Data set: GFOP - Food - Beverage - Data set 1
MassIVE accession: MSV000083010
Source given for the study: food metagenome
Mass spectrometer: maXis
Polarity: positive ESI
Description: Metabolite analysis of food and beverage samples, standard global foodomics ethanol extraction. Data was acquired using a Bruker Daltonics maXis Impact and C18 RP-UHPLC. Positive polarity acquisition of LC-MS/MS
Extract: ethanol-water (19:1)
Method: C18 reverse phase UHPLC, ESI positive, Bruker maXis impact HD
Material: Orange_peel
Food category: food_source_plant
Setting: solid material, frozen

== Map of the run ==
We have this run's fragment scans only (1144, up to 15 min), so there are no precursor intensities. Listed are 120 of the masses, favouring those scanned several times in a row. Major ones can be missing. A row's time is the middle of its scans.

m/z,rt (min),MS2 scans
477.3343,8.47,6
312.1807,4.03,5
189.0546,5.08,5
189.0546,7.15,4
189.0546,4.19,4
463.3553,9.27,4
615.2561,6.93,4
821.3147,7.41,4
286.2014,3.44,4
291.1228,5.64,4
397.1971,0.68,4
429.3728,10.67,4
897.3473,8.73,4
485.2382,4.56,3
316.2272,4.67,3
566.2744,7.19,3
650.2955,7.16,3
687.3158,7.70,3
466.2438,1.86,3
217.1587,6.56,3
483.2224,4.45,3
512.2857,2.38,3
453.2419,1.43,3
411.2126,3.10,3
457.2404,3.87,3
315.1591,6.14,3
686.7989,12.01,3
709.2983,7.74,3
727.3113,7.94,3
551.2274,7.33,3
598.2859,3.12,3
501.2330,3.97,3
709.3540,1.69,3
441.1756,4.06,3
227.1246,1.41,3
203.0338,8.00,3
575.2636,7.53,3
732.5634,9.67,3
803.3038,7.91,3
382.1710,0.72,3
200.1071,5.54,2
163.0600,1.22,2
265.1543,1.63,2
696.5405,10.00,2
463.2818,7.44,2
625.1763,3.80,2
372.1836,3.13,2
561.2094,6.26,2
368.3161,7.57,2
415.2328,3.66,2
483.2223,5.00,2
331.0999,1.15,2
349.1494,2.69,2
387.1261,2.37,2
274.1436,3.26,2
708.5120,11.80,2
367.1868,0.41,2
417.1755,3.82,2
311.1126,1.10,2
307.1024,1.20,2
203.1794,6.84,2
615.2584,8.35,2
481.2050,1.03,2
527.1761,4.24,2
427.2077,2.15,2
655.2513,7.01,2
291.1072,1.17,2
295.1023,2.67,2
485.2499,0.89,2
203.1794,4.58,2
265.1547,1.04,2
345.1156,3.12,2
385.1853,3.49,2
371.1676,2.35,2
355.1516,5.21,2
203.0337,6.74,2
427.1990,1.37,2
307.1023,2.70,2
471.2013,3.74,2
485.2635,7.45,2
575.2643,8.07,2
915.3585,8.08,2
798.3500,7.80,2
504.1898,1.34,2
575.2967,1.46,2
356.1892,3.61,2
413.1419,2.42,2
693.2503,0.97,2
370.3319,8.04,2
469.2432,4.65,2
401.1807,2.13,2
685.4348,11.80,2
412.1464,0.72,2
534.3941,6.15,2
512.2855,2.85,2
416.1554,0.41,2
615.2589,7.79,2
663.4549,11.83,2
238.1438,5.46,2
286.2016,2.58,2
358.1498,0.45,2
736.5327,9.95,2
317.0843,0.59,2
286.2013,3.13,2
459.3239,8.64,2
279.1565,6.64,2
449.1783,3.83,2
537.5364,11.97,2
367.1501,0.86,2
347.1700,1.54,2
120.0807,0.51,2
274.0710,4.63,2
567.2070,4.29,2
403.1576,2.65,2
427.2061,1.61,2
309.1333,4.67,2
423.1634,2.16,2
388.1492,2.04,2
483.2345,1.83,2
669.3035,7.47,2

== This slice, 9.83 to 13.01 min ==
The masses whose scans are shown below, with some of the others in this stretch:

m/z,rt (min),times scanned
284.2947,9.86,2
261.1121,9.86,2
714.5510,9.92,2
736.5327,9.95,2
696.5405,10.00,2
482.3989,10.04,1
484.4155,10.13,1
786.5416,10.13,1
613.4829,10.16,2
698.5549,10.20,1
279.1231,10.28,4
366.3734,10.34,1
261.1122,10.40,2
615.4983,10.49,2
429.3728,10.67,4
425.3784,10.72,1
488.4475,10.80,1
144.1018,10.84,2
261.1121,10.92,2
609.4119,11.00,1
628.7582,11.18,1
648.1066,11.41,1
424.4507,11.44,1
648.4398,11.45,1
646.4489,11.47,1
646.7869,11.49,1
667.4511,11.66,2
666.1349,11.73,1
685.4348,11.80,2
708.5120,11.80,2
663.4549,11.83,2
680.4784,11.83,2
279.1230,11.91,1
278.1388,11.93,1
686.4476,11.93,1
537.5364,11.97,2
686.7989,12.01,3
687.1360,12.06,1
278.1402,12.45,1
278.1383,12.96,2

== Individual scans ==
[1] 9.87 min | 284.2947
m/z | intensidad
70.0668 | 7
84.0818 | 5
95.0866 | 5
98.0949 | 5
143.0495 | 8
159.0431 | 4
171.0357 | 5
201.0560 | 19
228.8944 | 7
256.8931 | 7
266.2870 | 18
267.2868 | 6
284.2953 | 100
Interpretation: Tentative composition C18H38NO+.

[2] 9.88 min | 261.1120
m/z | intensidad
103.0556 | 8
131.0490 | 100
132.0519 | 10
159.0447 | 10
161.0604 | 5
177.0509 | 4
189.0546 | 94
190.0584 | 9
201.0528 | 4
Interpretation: C15H17O4+; most likely C15H16O4 as [M+H]+. No structure assigned. Likely class: Coumarins and derivatives.
Candidates, with the chance of each:
- Meranzin, COc1ccc2ccc(=O)oc2c1CC(O)C(C)(C)O as [M+H-H2O]+ (0.13)
- Isomeranzin, COc1ccc2ccc(=O)oc2c1CC(=O)C(C)C as [M+H]+ (0.09)
- Meranzin, COc1ccc2ccc(=O)oc2c1CC1OC1(C)C as [M+H]+ (0.08)
- other (0.70)
Peak formulas, by exact mass:
- 131.0490 C9H7O+
- 159.0447 C10H7O2+
- 161.0604 C10H9O2+
- 189.0546 C11H9O3+

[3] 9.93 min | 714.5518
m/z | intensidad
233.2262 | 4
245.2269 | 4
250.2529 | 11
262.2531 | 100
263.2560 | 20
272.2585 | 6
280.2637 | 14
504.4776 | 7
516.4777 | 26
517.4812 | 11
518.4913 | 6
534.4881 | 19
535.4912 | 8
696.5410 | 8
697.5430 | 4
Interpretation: A weak lead: HexCer 34:2;O3, C40H75NO9, [M+H]+.
Peak formulas, by exact mass:
- 233.2262 C17H29+
- 245.2269 C18H29+
- 250.2529 C17H32N+
- 262.2531 C18H32N+
- 272.2585 C16H34NO2+
- 280.2637 C18H34NO+
- 504.4776 C33H62NO2+
- 516.4777 C34H62NO2+
- 518.4913 C34H64NO2+
- 534.4881 C34H64NO3+
- 696.5410 C40H74NO8+

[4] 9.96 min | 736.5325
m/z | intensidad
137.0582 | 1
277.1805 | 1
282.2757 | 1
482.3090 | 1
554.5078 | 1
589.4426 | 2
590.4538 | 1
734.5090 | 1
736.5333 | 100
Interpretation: Elutes with scan 3, and together they fit one molecule, C40H75NO9, as [M+H]+ there and [M+Na]+ here. So this ion is probably C40H75NNaO9+.
Peak formulas, by exact mass:
- 137.0582 C6H10NaO2+
- 277.1805 C17H25O3+
- 482.3090 C24H45NNaO7+
- 589.4426 C34H62NaO6+
- 736.5333 precursor

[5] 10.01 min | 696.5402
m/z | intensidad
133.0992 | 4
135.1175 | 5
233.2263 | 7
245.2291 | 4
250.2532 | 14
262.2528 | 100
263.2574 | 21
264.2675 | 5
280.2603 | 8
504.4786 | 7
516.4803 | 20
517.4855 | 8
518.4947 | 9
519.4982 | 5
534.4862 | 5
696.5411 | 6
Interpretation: C40H74NO8+; most likely C40H73NO8 as [M+H]+. No structure assigned. Likely class: Sphingolipids.
Peak formulas, by exact mass:
- 135.1175 C10H15+
- 233.2263 C17H29+
- 250.2532 C17H32N+
- 262.2528 C18H32N+
- 264.2675 C18H34N+
- 504.4786 C33H62NO2+
- 534.4862 C34H64NO3+
- 696.5411 precursor

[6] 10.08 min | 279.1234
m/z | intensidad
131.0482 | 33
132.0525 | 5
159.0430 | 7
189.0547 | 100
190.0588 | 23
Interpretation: Level 2: Meranzin | C15H18O5 | [M+H]+ | COc1ccc2ccc(=O)oc2c1CC(O)C(C)(C)O. Class: Phenylpropanoids and polyketides / Coumarins and derivatives.
Peak formulas, by exact mass:
- 131.0482 C9H7O+
- 159.0430 C10H7O2+
- 189.0547 C11H9O3+ (*Cc1c(OC)ccc2ccc(=O)oc12)

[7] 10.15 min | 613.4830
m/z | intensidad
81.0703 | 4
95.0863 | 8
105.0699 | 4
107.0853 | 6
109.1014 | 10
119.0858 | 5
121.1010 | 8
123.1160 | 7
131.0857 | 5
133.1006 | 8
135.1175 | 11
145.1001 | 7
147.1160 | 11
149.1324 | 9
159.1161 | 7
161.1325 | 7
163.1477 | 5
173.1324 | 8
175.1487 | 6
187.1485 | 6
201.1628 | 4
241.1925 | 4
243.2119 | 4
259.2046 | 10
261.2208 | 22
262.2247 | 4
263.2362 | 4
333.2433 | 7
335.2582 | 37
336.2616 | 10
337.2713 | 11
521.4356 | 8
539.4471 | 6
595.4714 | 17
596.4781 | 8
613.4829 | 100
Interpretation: C39H65O5+; most likely C39H64O5 as [M+H]+. No structure assigned.
Peak formulas, by exact mass:
- 81.0703 C6H9+
- 95.0863 C7H11+
- 105.0699 C8H9+
- 107.0853 C8H11+
- 109.1014 C8H13+
- 119.0858 C9H11+
- 121.1010 C9H13+
- 123.1160 C9H15+
- 131.0857 C10H11+
- 133.1006 C10H13+
- 135.1175 C10H15+
- 147.1160 C11H15+
- 149.1324 C11H17+
- 159.1161 C12H15+
- 161.1325 C12H17+
- 163.1477 C12H19+
- 173.1324 C13H17+
- 175.1487 C13H19+
- 187.1485 C14H19+
- 201.1628 C15H21+
- 259.2046 C18H27O+
- 261.2208 C18H29O+
- 263.2362 C18H31O+
- 333.2433 C21H33O3+
- 335.2582 C21H35O3+
- 521.4356 C36H57O2+
- 539.4471 C36H59O3+
- 595.4714 C39H63O4+
- 596.4781 C39H64O4+•
- 613.4829 precursor

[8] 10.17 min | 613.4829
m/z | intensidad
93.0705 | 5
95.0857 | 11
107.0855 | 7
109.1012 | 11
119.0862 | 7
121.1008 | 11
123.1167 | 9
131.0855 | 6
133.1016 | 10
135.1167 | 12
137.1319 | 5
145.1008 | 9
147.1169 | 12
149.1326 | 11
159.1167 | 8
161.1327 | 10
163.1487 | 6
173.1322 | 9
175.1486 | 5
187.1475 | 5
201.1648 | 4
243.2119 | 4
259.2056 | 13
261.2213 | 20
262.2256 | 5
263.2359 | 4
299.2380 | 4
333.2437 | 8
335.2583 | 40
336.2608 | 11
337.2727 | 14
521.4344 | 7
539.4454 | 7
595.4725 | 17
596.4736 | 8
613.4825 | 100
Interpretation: Ion formula C39H65O5+; adduct and structure open. Likely class: Glycerolipids.
Peak formulas, by exact mass:
- 93.0705 C7H9+
- 95.0857 C7H11+
- 107.0855 C8H11+
- 109.1012 C8H13+
- 119.0862 C9H11+
- 121.1008 C9H13+
- 123.1167 C9H15+
- 131.0855 C10H11+
- 133.1016 C10H13+
- 135.1167 C10H15+
- 137.1319 C10H17+
- 145.1008 C11H13+
- 147.1169 C11H15+
- 149.1326 C11H17+
- 159.1167 C12H15+
- 161.1327 C12H17+
- 163.1487 C12H19+
- 173.1322 C13H17+
- 175.1486 C13H19+
- 187.1475 C14H19+
- 259.2056 C18H27O+
- 261.2213 C18H29O+
- 263.2359 C18H31O+
- 335.2583 C21H35O3+
- 337.2727 C21H37O3+
- 521.4344 C36H57O2+
- 539.4454 C36H59O3+
- 595.4725 C39H63O4+
- 613.4825 precursor

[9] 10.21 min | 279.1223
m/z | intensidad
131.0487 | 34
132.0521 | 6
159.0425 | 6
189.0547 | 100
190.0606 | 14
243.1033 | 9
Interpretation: Putatively Meranzin (C15H18O5, [M+H]+): COc1ccc2ccc(=O)oc2c1CC(O)C(C)(C)O.
Peak formulas, by exact mass:
- 131.0487 C9H7O+
- 189.0547 C11H9O3+ (*Cc1c(OC)ccc2ccc(=O)oc12)

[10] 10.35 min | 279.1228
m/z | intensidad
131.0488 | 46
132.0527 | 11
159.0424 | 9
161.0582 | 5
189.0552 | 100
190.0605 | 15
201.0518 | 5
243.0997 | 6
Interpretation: Ion formula C15H19O5+; adduct and structure open. Another ion of the same compound would help confirm this.
Peak formulas, by exact mass:
- 131.0488 C9H7O+
- 189.0552 C11H9O3+

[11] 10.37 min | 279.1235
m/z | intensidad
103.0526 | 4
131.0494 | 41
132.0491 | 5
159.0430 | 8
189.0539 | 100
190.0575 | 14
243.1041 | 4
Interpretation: [M+H]+, C15H18O5, COc1ccc2ccc(=O)oc2c1CC(O)C(C)(C)O, Meranzin [level 2].
Peak formulas, by exact mass:
- 131.0494 C9H7O+
- 159.0430 C10H7O2+
- 189.0539 C11H9O3+ (*Cc1c(OC)ccc2ccc(=O)oc12)

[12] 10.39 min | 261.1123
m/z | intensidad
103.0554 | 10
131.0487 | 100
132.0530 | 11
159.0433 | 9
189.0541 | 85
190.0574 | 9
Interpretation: C15H17O4+; most likely C15H16O4 as [M+H]+. No structure assigned. Likely class: Coumarins and derivatives.
Candidates, with the chance of each:
- Meranzin, COc1ccc2ccc(=O)oc2c1CC(O)C(C)(C)O as [M+H-H2O]+ (0.13)
- Isomeranzin, COc1ccc2ccc(=O)oc2c1CC(=O)C(C)C as [M+H]+ (0.09)
- Meranzin, COc1ccc2ccc(=O)oc2c1CC1OC1(C)C as [M+H]+ (0.08)
- other (0.70)
Peak formulas, by exact mass:
- 131.0487 C9H7O+
- 159.0433 C10H7O2+
- 189.0541 C11H9O3+

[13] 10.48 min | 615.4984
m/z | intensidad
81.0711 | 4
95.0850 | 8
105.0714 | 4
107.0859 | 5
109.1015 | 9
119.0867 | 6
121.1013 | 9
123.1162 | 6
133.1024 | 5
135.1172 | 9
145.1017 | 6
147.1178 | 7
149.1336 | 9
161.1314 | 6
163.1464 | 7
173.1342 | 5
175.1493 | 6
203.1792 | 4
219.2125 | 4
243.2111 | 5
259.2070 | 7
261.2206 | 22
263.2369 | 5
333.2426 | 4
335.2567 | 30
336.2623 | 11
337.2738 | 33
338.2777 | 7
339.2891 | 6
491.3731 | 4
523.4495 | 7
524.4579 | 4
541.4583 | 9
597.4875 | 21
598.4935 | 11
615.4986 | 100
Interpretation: Tentative composition C39H67O5+.
Peak formulas, by exact mass:
- 95.0850 C7H11+
- 107.0859 C8H11+
- 109.1015 C8H13+
- 121.1013 C9H13+
- 123.1162 C9H15+
- 135.1172 C10H15+
- 145.1017 C11H13+
- 147.1178 C11H15+
- 203.1792 C15H23+
- 243.2111 C18H27+
- 261.2206 C18H29O+
- 263.2369 C18H31O+
- 333.2426 C21H33O3+
- 337.2738 C21H37O3+
- 339.2891 C21H39O3+
- 491.3731 C30H51O5+
- 523.4495 C36H59O2+
- 524.4579 C36H60O2+•
- 597.4875 C39H65O4+
- 615.4986 precursor

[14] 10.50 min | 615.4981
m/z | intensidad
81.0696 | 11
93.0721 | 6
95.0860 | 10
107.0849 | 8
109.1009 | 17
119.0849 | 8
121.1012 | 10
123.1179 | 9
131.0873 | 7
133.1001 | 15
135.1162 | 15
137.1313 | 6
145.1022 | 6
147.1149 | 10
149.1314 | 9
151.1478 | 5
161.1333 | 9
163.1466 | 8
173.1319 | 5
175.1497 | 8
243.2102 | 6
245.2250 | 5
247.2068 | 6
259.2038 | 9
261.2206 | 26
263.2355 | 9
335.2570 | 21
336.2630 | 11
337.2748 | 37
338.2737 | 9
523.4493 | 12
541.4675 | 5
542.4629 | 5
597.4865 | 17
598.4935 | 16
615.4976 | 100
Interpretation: Ion formula C39H67O5+; adduct and structure open. Likely class: Glycerolipids.
Peak formulas, by exact mass:
- 81.0696 C6H9+
- 95.0860 C7H11+
- 107.0849 C8H11+
- 109.1009 C8H13+
- 119.0849 C9H11+
- 121.1012 C9H13+
- 133.1001 C10H13+
- 135.1162 C10H15+
- 151.1478 C11H19+
- 161.1333 C12H17+
- 173.1319 C13H17+
- 243.2102 C18H27+
- 261.2206 C18H29O+
- 335.2570 C21H35O3+
- 523.4493 C36H59O2+
- 597.4865 C39H65O4+
- 598.4935 C39H66O4+•
- 615.4976 precursor

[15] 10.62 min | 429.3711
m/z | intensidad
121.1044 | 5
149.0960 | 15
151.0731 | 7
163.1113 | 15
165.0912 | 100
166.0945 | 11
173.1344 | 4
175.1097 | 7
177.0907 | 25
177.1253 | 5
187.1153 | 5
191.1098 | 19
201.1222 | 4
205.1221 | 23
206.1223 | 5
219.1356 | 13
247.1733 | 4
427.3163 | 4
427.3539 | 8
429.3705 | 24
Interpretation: Tentative composition C29H49O2+. This scan alone may not settle the call.
Peak formulas, by exact mass:
- 149.0960 C10H13O+
- 163.1113 C11H15O+
- 165.0912 C10H13O2+
- 177.0907 C11H13O2+
- 205.1221 C13H17O2+
- 429.3705 precursor

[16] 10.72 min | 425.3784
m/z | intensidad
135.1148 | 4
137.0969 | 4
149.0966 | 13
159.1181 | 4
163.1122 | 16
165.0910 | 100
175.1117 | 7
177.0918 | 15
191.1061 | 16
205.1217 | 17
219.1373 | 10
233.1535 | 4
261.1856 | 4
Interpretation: Low-mass fragments fit 165.0910 C10H13O2+, 163.1122 C11H15O+.

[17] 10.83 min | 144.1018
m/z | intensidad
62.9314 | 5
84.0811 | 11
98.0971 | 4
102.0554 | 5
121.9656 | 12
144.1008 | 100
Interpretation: Ion formula C7H14NO2+; adduct and structure open.
Peak formulas, by exact mass:
- 84.0811 C5H10N+
- 98.0971 C6H12N+
- 102.0554 C4H8NO2+
- 144.1008 precursor

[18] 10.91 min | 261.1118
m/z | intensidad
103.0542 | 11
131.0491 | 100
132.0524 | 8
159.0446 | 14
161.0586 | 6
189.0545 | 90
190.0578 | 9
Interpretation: C15H17O4+; most likely C15H16O4 as [M+H]+. No structure assigned. Likely class: Coumarins and derivatives.
Candidates, with the chance of each:
- Meranzin, COc1ccc2ccc(=O)oc2c1CC(O)C(C)(C)O as [M+H-H2O]+ (0.13)
- Isomeranzin, COc1ccc2ccc(=O)oc2c1CC(=O)C(C)C as [M+H]+ (0.09)
- Meranzin, COc1ccc2ccc(=O)oc2c1CC1OC1(C)C as [M+H]+ (0.08)
- other (0.70)
Peak formulas, by exact mass:
- 103.0542 C8H7+
- 131.0491 C9H7O+
- 159.0446 C10H7O2+
- 189.0545 C11H9O3+

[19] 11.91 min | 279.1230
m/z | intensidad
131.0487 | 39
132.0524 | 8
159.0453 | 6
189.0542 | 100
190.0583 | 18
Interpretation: Tentative composition C15H19O5+. Another ion of the same compound would help confirm this.
Peak formulas, by exact mass:
- 131.0487 C9H7O+
- 189.0542 C11H9O3+

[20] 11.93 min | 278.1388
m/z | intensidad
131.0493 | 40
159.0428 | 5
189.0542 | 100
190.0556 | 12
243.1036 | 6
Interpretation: C15H20NO4+; most likely C15H16O4 as [M+NH4]+. No structure assigned. Likely class: Coumarins and derivatives.
Candidates for C15H16O4 [M+NH4]+, with the chance of each:
- Isomeranzin, COc1ccc2ccc(=O)oc2c1CC(=O)C(C)C (0.14)
- Meranzin, COc1ccc2ccc(=O)oc2c1CC1OC1(C)C (0.07)
- other (0.79)
Peak formulas, by exact mass:
- 131.0493 C9H7O+
- 189.0542 C11H9O3+

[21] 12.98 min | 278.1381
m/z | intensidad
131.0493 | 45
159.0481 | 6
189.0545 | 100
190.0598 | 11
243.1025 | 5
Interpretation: C15H20NO4+; most likely C15H16O4 as [M+NH4]+. No structure assigned. Likely class: Coumarins and derivatives.
Candidates for C15H16O4 [M+NH4]+, with the chance of each:
- Isomeranzin, COc1ccc2ccc(=O)oc2c1CC(=O)C(C)C (0.14)
- Meranzin, COc1ccc2ccc(=O)oc2c1CC1OC1(C)C (0.07)
- other (0.79)
Peak formulas, by exact mass:
- 131.0493 C9H7O+
- 189.0545 C11H9O3+

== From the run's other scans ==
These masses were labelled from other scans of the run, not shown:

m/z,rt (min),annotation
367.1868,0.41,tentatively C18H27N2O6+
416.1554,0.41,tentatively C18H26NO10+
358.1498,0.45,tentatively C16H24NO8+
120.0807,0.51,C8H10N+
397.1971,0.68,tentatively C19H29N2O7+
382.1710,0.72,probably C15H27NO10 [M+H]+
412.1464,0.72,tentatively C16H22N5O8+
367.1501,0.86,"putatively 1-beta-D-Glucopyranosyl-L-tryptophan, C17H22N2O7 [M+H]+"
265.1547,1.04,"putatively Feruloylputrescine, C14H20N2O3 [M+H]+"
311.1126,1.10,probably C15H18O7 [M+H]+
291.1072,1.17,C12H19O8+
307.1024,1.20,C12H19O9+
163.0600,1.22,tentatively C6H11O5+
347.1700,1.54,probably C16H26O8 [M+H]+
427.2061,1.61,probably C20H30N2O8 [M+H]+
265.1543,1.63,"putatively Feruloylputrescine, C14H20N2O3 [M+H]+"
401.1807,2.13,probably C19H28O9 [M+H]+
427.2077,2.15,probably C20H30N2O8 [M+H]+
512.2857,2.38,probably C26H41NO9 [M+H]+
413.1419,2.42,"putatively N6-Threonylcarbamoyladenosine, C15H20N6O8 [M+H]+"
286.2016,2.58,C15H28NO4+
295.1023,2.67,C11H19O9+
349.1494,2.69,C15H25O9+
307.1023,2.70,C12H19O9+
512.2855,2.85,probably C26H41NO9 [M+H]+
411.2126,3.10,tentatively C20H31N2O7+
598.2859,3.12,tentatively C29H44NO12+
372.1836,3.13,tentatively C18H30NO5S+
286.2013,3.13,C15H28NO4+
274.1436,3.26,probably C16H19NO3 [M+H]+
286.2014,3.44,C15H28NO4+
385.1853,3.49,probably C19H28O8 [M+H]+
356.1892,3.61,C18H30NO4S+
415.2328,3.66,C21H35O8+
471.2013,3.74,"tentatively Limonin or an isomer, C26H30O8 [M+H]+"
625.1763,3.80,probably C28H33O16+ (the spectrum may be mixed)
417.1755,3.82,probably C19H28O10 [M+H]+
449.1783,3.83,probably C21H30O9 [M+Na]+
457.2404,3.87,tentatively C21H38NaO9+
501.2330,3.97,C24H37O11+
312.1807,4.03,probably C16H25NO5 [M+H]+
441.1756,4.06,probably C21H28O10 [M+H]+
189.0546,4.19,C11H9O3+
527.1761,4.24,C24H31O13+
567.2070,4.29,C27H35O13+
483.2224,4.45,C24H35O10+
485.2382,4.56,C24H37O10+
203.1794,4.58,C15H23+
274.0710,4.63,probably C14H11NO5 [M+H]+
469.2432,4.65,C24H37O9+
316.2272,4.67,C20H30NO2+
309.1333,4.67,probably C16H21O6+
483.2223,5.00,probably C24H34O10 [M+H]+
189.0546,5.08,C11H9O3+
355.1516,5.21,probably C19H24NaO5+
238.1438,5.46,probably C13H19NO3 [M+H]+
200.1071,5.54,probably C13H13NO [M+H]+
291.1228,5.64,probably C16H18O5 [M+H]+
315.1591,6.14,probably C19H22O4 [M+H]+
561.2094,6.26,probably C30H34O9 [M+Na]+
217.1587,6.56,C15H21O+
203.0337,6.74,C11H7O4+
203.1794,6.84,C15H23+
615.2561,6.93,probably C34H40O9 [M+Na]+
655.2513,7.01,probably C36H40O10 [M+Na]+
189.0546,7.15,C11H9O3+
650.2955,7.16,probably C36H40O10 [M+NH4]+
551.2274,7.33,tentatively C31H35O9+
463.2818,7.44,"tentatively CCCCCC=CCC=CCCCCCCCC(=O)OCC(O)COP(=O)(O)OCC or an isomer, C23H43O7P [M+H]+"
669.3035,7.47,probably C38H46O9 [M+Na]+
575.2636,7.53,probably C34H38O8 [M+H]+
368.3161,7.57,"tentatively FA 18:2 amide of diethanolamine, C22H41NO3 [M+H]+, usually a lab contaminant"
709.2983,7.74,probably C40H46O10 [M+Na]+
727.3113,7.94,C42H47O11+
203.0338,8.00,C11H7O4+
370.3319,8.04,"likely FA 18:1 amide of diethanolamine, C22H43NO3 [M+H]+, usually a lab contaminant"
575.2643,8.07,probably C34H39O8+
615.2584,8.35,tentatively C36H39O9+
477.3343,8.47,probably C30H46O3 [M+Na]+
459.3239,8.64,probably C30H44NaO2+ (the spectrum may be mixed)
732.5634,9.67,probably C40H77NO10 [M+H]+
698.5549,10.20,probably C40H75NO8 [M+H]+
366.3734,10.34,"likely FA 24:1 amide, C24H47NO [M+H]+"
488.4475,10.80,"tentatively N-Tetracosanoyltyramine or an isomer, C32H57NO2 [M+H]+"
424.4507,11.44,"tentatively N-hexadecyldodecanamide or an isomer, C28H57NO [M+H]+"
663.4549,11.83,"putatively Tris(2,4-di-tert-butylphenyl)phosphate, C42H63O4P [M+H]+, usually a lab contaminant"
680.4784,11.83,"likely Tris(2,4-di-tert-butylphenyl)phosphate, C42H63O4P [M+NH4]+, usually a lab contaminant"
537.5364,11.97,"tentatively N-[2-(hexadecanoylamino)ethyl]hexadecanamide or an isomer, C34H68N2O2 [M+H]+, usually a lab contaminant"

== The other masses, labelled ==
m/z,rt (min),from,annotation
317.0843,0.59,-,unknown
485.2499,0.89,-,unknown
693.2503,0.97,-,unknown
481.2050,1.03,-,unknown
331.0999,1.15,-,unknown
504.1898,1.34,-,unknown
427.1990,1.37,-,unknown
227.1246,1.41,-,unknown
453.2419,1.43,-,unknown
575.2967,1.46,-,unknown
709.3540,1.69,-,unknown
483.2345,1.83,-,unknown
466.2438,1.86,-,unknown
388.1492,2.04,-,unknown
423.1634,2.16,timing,probably [M+Na]+ of the molecule that gives 401.1807 (C19H28O9)
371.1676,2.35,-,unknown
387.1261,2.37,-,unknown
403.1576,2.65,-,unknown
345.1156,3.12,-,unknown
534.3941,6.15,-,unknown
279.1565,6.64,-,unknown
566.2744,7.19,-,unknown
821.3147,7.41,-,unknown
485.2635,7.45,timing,probably [M+Na]+ of the molecule that gives 463.2818 (tentatively CCCCCC=CCC=CCCCCCCCC(=O)OCC(O)COP(=O)(O)OCC or an isomer)
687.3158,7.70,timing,probably [M+H]+ of the molecule that gives 709.2983 (C40H46O10)
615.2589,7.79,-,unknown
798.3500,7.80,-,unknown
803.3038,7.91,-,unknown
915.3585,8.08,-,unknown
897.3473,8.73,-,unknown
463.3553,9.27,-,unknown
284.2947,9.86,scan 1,tentatively C18H38NO+
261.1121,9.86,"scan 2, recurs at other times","probably C15H16O4 [M+H]+ (perhaps background, or a peak's tail)"
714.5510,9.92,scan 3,"tentatively HexCer 34:2;O3, C40H75NO9 [M+H]+"
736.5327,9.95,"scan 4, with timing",probably [M+Na]+ of the molecule that gives 714.5510 (tentatively HexCer 34:2;O3)
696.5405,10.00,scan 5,probably C40H73NO8 [M+H]+
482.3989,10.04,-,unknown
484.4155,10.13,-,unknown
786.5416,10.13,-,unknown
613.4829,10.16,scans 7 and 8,probably C39H64O5 [M+H]+
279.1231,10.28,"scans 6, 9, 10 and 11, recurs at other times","putatively Meranzin, C15H18O5 [M+H]+ (perhaps background, or a peak's tail)"
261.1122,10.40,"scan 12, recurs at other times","probably C15H16O4 [M+H]+ (perhaps background, or a peak's tail)"
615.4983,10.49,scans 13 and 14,tentatively C39H67O5+
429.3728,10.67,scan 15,tentatively C29H49O2+
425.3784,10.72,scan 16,unknown
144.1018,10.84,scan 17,C7H14NO2+
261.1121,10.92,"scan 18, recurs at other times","probably C15H16O4 [M+H]+ (perhaps background, or a peak's tail)"
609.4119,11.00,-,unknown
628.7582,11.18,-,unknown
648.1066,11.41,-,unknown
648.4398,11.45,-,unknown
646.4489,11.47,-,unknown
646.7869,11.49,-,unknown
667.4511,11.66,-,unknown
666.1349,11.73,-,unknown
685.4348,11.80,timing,"probably [M+Na]+ of the molecule that gives 663.4549 (putatively Tris(2,4-di-tert-butylphenyl)phosphate), usually a lab contaminant"
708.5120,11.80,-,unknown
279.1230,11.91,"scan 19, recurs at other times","tentatively C15H19O5+ (perhaps background, or a peak's tail)"
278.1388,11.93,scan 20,probably C15H16O4 [M+NH4]+
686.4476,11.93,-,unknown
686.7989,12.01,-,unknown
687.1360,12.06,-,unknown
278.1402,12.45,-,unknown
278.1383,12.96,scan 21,probably C15H16O4 [M+NH4]+

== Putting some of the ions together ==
- At 2.13 min, 2 masses probably come from one molecule, C19H28O9: 401.1807 [M+H]+ and 423.1634 [M+Na]+.
- At 7.44 min, 2 masses probably come from one molecule, tentatively CCCCCC=CCC=CCCCCCCCC(=O)OCC(O)COP(=O)(O)OCC or an isomer (C23H43O7P): 463.2818 [M+H]+ and 485.2635 [M+Na]+.
- At 7.74 min, 2 masses probably come from one molecule, C40H46O10: 709.2983 [M+Na]+ and 687.3158 [M+H]+.
- At 9.92 min, 2 masses probably come from one molecule, tentatively HexCer 34:2;O3 (C40H75NO9): 714.5510 [M+H]+ and 736.5327 [M+Na]+.
- At 11.83 min, 2 masses probably come from one molecule, putatively Tris(2,4-di-tert-butylphenyl)phosphate (C42H63O4P), usually a lab contaminant: 663.4549 [M+H]+ and 685.4348 [M+Na]+.